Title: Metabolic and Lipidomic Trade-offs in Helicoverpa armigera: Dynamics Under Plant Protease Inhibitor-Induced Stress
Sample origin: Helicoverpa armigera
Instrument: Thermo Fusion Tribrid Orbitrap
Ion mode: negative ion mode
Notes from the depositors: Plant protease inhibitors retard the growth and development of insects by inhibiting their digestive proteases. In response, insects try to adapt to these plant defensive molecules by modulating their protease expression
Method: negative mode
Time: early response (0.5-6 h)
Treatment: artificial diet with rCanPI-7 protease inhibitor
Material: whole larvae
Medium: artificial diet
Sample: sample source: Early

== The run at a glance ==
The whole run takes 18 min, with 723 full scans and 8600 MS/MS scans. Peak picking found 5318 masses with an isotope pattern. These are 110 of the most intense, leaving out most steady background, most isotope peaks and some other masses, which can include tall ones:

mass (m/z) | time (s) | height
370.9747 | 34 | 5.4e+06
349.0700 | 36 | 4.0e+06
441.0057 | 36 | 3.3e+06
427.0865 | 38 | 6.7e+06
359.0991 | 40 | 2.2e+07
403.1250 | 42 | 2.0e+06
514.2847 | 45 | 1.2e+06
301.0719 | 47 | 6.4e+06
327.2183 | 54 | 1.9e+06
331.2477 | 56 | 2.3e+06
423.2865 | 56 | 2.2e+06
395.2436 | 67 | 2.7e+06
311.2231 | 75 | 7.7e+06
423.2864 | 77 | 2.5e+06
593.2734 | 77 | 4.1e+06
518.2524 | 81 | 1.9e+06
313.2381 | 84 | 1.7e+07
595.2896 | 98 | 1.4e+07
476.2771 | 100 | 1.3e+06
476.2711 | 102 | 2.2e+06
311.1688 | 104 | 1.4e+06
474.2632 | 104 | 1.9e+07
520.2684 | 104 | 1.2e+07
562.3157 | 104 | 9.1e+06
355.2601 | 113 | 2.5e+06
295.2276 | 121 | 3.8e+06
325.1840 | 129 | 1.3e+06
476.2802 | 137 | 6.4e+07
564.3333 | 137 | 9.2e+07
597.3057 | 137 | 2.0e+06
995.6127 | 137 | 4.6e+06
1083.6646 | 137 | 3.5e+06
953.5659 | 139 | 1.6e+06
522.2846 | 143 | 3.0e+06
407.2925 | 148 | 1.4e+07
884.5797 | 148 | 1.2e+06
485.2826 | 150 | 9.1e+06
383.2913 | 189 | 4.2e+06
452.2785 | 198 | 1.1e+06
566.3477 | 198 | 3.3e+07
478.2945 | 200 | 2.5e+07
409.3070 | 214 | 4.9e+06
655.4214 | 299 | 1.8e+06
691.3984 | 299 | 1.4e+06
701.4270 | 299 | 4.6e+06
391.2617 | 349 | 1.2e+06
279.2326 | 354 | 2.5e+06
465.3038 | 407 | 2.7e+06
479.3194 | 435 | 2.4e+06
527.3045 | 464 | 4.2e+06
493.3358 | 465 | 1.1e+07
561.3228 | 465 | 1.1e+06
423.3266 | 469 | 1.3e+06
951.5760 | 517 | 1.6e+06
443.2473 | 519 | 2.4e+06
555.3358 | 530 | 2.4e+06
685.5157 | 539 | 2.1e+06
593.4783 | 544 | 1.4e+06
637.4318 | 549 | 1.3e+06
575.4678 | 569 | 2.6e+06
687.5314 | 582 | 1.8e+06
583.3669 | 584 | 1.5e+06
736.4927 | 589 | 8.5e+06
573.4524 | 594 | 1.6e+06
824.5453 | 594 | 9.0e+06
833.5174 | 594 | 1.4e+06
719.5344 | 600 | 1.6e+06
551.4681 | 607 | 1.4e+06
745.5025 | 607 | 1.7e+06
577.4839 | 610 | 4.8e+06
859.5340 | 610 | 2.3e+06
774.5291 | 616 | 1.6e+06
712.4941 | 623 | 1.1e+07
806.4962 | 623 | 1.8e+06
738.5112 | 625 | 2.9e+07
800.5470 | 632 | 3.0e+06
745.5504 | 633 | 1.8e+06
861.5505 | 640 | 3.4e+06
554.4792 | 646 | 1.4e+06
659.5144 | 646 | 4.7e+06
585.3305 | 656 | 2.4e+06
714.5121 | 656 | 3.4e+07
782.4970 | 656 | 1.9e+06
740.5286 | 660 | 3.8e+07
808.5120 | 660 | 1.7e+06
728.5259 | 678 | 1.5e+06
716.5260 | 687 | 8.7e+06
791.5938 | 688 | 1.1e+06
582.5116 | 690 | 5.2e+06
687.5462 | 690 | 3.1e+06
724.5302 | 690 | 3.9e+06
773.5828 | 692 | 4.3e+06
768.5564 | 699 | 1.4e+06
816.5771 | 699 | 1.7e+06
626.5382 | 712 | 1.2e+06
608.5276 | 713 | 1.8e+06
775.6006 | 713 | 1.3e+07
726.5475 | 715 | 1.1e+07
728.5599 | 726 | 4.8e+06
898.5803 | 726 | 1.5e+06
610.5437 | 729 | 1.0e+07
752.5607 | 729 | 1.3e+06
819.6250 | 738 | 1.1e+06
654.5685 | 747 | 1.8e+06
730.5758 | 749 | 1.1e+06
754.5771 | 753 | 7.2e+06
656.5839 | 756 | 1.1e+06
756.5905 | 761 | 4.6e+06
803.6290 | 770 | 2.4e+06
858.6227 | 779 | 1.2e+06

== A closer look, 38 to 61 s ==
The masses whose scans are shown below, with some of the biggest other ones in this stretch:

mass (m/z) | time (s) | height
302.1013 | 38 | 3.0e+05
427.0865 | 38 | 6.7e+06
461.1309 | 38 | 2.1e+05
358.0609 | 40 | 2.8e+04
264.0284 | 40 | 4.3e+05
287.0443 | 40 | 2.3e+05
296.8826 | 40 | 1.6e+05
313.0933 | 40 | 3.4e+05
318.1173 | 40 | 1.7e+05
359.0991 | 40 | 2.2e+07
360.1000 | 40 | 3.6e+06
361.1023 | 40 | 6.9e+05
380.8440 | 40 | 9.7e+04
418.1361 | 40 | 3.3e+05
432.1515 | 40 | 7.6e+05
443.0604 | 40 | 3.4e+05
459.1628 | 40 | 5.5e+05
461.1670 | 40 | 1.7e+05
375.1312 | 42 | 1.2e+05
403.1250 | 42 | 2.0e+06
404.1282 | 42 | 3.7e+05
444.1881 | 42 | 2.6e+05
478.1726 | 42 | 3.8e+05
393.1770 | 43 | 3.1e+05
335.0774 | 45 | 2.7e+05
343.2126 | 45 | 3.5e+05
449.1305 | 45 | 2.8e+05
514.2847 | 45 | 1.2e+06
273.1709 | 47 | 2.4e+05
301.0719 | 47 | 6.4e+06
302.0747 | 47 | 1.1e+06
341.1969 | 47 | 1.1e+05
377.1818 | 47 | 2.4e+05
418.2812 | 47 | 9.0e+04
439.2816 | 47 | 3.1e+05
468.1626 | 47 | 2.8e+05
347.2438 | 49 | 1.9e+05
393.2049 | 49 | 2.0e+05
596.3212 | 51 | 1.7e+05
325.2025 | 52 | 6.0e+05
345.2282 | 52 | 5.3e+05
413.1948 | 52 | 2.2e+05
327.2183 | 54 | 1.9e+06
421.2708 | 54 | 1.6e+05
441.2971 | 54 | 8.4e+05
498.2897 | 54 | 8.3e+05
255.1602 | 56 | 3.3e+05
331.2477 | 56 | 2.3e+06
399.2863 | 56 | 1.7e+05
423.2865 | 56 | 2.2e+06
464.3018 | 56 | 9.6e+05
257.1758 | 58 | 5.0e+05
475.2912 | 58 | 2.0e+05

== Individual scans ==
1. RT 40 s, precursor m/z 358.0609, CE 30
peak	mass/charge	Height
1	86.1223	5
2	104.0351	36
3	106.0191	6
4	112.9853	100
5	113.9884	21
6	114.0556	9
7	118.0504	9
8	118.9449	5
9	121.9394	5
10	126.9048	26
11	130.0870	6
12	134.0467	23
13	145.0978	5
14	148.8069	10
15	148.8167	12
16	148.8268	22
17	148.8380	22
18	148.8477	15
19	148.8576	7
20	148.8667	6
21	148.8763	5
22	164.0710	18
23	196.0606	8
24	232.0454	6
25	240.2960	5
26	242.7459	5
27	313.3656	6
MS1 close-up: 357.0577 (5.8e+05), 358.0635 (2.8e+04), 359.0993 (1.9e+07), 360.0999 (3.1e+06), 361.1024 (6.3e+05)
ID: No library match. No formula scored well.

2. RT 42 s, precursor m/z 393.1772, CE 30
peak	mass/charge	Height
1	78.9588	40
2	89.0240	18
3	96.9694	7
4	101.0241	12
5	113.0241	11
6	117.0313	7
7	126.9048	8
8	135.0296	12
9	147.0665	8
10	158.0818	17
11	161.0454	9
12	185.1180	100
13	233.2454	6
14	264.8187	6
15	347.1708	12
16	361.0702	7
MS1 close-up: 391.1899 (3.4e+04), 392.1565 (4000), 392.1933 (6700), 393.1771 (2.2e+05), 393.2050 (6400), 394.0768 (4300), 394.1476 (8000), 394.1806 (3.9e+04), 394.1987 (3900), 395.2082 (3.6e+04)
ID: Tentative composition C17H29O10-. Confidence 0.51.
Peak formulas, by exact mass:
347.1708: C16H27O8- (loss of CH2O2)
185.1180: C10H17O3-
161.0454: C6H9O5-
147.0665: C6H11O4-
135.0296: C4H7O5-
113.0241: C5H5O3-
101.0241: C4H5O3-
89.0240: C3H5O3-

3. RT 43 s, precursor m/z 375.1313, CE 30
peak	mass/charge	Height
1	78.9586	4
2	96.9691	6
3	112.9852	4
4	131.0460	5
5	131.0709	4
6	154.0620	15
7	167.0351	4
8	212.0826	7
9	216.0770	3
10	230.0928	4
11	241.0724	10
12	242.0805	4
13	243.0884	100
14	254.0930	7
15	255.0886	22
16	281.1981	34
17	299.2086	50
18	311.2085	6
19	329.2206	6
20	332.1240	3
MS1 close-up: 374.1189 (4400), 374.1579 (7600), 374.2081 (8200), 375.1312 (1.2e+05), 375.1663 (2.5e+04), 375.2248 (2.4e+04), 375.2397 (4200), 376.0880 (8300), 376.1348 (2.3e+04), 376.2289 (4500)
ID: Ion formula C17H19N4O6-; adduct and structure open. Confidence 0.99. Class: Pteridines and derivatives.
Peak formulas, by exact mass:
254.0930: C14H12N3O2- (loss of C3H7NO4)
243.0884: C12H11N4O2- (loss of C5H8O4)
212.0826: C12H10N3O- (loss of C5H9NO5)
154.0620: C6H8N3O2-
131.0709: C6H11O3-
131.0460: C4H7N2O3-

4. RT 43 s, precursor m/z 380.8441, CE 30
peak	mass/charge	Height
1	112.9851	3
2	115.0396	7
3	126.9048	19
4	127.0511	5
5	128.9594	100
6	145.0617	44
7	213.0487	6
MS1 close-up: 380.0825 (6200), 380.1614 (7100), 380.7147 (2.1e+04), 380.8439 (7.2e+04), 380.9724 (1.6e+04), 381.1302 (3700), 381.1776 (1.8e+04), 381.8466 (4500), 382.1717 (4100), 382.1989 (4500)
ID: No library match. No formula scored well.

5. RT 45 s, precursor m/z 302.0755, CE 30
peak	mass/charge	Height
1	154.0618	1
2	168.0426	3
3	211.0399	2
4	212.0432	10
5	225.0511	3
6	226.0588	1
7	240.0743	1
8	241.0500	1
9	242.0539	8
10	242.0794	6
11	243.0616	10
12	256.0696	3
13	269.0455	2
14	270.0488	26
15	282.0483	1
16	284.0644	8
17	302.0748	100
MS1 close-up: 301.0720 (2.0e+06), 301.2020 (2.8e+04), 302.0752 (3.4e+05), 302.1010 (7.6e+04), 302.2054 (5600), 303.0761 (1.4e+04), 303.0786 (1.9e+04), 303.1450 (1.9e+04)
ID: Ion formula C16H13O6-; adduct and structure open. The selected precursor is its M+1 isotope peak.

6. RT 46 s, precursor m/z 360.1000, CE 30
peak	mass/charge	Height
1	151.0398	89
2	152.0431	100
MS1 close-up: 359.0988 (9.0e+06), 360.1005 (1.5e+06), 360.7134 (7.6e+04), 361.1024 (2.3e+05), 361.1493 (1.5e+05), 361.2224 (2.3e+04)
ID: Ion formula C15H19O10-; adduct and structure open. The selected precursor is its M+1 isotope peak.

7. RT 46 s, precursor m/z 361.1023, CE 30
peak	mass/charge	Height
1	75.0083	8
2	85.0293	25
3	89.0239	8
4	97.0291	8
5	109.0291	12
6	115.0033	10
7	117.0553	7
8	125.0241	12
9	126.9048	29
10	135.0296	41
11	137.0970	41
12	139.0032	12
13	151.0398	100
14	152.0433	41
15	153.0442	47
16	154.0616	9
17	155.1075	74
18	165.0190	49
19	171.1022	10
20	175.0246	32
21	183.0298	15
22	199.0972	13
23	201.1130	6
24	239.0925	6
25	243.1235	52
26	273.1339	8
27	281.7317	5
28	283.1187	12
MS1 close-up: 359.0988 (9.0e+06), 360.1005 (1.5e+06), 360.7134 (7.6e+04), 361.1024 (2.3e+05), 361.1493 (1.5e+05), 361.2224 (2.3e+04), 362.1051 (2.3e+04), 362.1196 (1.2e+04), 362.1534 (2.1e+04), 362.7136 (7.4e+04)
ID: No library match. Formula candidates: C10H22N2O10P-, score 0.11. The spectrum may be mixed.

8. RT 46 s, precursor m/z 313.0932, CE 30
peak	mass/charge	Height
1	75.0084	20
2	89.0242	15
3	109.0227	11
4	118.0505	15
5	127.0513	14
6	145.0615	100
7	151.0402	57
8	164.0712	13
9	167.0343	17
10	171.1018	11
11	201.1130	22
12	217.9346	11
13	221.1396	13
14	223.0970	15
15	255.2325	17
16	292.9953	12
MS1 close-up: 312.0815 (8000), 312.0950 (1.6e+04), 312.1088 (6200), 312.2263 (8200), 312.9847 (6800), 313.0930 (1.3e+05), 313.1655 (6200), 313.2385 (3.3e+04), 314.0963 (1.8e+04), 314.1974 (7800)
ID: Ion formula C14H17O8-; adduct and structure open. Another ion of the same compound would help confirm this.

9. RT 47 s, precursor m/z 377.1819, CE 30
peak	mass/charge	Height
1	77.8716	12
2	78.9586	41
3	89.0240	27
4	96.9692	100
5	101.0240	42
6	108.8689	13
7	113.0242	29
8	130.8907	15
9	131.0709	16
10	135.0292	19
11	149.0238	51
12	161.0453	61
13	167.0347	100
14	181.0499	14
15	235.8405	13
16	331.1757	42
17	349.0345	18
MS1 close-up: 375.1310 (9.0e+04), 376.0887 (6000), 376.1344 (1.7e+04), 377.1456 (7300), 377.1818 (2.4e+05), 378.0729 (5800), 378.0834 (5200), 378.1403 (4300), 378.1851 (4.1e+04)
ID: Ion formula C17H29O9-; adduct and structure open. Confidence 0.97.
Peak formulas, by exact mass:
331.1757: C16H27O7- (loss of CH2O2)
181.0499: C9H9O4-
167.0347: C8H7O4-
161.0453: C6H9O5-
149.0238: C8H5O3-
135.0292: C4H7O5-
131.0709: C6H11O3-
113.0242: C5H5O3-
101.0240: C4H5O3-
89.0240: C3H5O3-

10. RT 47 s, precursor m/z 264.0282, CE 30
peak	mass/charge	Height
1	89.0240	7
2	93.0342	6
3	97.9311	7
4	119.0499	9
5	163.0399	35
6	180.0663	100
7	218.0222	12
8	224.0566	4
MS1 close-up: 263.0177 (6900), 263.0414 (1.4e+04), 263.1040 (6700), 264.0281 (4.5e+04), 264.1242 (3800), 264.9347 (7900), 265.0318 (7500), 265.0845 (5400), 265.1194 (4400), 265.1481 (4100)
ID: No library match. Formula candidates: C9H11ClNO6-, score 0.48. Losses from the precursor: CH2O2 to 218.0222.

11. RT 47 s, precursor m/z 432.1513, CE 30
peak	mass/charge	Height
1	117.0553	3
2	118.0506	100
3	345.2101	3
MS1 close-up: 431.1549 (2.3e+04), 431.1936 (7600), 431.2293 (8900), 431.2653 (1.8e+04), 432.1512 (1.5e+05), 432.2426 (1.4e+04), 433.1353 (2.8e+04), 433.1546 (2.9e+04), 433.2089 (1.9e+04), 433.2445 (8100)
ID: Tentative composition C18H26NO11-. Confidence 0.67.
Peak formulas, by exact mass:
118.0506: C4H8NO3-

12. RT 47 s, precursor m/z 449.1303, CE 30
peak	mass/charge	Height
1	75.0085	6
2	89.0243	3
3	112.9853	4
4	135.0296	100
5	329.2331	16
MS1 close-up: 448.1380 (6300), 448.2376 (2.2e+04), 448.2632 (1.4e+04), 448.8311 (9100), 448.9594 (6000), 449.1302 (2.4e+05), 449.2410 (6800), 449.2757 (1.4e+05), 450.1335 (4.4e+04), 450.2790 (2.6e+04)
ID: Ion formula C18H25O13-; adduct and structure open. Another ion of the same compound would help confirm this. Confidence 0.91.
Peak formulas, by exact mass:
135.0296: C4H7O5-
75.0085: C2H3O3-

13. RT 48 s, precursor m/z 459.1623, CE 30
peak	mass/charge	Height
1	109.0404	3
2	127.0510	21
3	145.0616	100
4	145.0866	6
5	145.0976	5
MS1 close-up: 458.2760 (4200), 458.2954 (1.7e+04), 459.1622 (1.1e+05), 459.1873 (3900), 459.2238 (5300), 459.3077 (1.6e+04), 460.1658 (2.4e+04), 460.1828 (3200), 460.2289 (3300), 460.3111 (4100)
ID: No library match. Formula candidates: C19H27N2O11-, score 0.78; C20H31N2O6S2-, score 0.09. If C19H27N2O11-: assigned product ions: 145.0976 C6H13N2O2-, 145.0866 C7H13O3-, 145.0616 C5H9N2O3-, 127.0510 C5H7N2O2-.

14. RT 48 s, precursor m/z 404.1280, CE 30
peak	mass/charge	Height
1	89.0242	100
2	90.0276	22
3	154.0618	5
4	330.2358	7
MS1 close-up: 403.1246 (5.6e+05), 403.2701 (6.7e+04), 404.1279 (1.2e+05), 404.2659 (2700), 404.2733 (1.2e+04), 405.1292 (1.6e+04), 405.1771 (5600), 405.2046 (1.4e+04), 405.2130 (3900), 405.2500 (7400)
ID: Ion formula C17H23O11-; adduct and structure open. The selected precursor is its M+1 isotope peak. Confidence 0.91.

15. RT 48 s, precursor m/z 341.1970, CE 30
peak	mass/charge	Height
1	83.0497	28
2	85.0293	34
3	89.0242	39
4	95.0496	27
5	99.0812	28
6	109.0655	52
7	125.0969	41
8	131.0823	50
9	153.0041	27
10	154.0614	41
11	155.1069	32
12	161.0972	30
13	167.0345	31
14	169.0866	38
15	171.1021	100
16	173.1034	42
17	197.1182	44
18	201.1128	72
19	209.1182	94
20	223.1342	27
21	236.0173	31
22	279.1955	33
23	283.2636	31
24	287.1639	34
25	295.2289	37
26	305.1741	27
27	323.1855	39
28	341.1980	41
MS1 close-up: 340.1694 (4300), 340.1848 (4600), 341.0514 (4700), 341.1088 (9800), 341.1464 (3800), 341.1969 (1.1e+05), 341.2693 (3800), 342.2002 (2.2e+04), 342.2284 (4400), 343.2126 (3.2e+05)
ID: Tentative composition C18H29O6-. Confidence 0.88.
Peak formulas, by exact mass:
341.1980: precursor
323.1855: C18H27O5- (loss of H2O)
305.1741: C18H25O4- (loss of 2 H2O)
287.1639: C18H23O3- (loss of 3 H2O)
279.1955: C17H27O3- (loss of CH2O3)
223.1342: C13H19O3- (loss of C5H10O3)
209.1182: C12H17O3- (loss of C6H12O3)
201.1128: C10H17O4- (loss of C8H12O2)
197.1182: C11H17O3- (loss of C7H12O3)
171.1021: C9H15O3- (loss of C9H14O3)
169.0866: C9H13O3- (loss of C9H16O3)
167.0345: C8H7O4- (loss of C10H22O2)
161.0972: C11H13O- (loss of C7H16O5)
155.1069: C9H15O2- (loss of C9H14O4)
125.0969: C8H13O-
109.0655: C7H9O-
99.0812: C6H11O-
95.0496: C6H7O-
89.0242: C3H5O3-
85.0293: C4H5O2-
83.0497: C5H7O-

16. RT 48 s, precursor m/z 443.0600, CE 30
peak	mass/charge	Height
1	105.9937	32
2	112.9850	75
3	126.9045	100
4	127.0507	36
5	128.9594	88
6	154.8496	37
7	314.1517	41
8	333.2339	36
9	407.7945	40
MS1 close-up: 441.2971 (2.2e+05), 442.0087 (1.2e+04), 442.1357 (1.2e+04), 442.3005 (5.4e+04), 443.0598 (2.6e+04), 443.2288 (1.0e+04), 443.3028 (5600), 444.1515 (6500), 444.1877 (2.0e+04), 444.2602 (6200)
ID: Likely inorganic or metal-containing ion. Confidence 0.65. The spectrum may be mixed.

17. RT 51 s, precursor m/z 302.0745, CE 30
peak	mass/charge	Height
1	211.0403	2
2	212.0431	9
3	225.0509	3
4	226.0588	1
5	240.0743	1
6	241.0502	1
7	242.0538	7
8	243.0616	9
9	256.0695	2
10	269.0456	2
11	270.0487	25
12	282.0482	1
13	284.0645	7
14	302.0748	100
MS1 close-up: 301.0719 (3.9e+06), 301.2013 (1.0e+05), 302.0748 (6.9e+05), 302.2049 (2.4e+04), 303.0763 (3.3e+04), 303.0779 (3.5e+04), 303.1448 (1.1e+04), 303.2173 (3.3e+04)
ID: Ion formula C16H13O6-; adduct and structure open. The selected precursor is its M+1 isotope peak.

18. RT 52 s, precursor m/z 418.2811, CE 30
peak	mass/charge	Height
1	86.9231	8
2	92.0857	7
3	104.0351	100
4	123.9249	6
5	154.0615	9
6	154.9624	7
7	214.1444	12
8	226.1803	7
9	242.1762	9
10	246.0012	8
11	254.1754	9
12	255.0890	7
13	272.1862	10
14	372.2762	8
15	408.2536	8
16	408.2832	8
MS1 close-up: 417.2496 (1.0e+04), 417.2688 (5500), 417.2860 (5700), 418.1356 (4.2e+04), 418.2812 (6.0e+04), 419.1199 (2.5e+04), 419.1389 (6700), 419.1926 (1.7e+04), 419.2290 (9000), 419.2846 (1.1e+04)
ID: Ion formula C21H40NO7-; adduct and structure open. Confidence 0.96.
Peak formulas, by exact mass:
372.2762: C20H38NO5- (loss of CH2O2)
272.1862: C14H26NO4- (loss of C7H14O3)
254.1754: C14H24NO3- (loss of C7H16O4)
242.1762: C13H24NO3- (loss of C8H16O4)
226.1803: C13H24NO2- (loss of C8H16O5)
214.1444: C11H20NO3-
104.0351: C3H6NO3-

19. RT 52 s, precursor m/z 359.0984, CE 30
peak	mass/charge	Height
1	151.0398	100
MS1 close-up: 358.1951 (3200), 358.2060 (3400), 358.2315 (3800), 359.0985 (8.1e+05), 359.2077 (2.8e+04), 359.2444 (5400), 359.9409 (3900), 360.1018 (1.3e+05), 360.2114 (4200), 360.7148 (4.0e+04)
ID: Elutes with scan 8, and together they fit one molecule, C14H18O8, as [M-H]- there and [M+HCOO]- here. [M+HCOO]- of C14H18O8; a weak lead is COC(=O)c1ccc(OC2OC(CO)C(O)C(O)C2O)cc1 or something close to it. Confidence 0.66.
Peak formulas, by exact mass:
151.0398: C8H7O3-

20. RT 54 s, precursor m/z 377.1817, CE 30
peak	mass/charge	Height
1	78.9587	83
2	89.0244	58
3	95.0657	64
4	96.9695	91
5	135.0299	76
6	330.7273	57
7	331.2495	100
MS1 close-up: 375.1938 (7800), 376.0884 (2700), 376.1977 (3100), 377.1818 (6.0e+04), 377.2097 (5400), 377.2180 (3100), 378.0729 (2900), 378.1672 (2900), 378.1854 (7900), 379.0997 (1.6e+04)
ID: Ion formula C17H29O9-; adduct and structure open. A better scan would help confirm this. Much of the strong signal is not assigned to this ion.

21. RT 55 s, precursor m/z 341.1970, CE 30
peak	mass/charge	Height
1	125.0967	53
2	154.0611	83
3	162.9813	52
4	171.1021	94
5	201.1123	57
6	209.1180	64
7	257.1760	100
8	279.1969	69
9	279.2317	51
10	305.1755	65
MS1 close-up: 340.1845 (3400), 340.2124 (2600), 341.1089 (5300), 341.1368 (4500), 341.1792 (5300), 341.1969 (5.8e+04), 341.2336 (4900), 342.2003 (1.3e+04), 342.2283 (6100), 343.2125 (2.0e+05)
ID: Tentative composition C18H29O6-. Confidence 0.51.
Peak formulas, by exact mass:
305.1755: C18H25O4- (loss of 2 H2O)
279.1969: C17H27O3- (loss of CH2O3)
257.1760: C14H25O4- (loss of C4H4O2)
209.1180: C12H17O3- (loss of C6H12O3)
201.1123: C10H17O4- (loss of C8H12O2)
171.1021: C9H15O3- (loss of C9H14O3)
125.0967: C8H13O-

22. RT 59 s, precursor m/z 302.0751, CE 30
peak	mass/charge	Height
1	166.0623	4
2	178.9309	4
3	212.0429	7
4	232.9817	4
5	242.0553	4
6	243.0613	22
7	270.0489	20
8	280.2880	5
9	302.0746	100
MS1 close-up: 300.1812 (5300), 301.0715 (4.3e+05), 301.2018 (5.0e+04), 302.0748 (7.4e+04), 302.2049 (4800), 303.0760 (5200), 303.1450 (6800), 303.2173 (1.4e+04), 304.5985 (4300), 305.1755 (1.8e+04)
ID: Ion formula C16H13O6-; adduct and structure open. The selected precursor is its M+1 isotope peak.

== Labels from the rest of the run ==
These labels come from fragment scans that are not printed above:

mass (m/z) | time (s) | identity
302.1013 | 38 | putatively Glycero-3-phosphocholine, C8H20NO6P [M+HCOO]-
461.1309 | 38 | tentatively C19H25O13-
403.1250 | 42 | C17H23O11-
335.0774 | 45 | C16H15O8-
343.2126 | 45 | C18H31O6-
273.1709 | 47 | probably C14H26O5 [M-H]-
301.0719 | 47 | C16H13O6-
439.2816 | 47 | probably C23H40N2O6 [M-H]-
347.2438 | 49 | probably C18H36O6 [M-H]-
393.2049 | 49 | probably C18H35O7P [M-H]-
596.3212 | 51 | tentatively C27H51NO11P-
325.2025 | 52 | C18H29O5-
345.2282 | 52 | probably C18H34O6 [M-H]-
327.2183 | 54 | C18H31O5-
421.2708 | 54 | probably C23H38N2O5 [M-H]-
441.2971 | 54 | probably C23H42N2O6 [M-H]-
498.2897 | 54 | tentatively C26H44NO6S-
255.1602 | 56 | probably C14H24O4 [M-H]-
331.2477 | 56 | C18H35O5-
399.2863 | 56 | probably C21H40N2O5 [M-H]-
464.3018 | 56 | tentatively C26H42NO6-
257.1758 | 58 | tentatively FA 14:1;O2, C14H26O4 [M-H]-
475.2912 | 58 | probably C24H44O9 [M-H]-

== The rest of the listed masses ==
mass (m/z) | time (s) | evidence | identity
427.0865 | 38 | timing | probably [M+HCOO+HCOONa]- of the molecule that gives 359.0991 (tentatively COC(=O)c1ccc(OC2OC(CO)C(O)C(O)C2O)cc1 or an isomer)
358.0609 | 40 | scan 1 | unlabelled
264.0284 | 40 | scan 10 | unlabelled
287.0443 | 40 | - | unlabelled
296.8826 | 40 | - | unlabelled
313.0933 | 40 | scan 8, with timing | probably [M-H]- of the molecule that gives 359.0991 (tentatively COC(=O)c1ccc(OC2OC(CO)C(O)C(O)C2O)cc1 or an isomer)
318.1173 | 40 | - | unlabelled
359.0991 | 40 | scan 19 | tentatively COC(=O)c1ccc(OC2OC(CO)C(O)C(O)C2O)cc1 or an isomer, C14H18O8 [M+HCOO]-
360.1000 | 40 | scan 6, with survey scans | probably an isotope peak of 359.0991
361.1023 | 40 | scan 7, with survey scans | probably an isotope peak of 359.0991
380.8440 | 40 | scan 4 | unlabelled
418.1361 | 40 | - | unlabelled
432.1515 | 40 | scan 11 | tentatively C18H26NO11-
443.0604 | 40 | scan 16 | probably an inorganic or metal-containing ion
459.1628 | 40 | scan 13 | unlabelled
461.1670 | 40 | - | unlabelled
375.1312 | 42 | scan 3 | C17H19N4O6-
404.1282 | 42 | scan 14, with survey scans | probably an isotope peak of 403.1250
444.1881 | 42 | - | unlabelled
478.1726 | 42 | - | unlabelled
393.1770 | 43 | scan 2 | tentatively C17H29O10-
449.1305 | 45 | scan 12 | probably C18H25O13-
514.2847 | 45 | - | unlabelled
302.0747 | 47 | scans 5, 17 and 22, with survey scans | probably an isotope peak of 301.0719
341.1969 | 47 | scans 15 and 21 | tentatively C18H29O6-
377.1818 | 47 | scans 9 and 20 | C17H29O9-
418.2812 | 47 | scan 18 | C21H40NO7-
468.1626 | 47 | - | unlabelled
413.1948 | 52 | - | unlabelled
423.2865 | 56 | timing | probably [M-H-H2O]- of the molecule that gives 441.2971 (C23H42N2O6)

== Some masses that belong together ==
- At 40 s, 3 masses probably come from one molecule, tentatively COC(=O)c1ccc(OC2OC(CO)C(O)C(O)C2O)cc1 or an isomer (C14H18O8): 359.0991 [M+HCOO]-, 313.0933 [M-H]- and 427.0865 [M+HCOO+HCOONa]-.
- At 54 s, 2 masses probably come from one molecule, C23H42N2O6: 441.2971 [M-H]- and 423.2865 [M-H-H2O]-.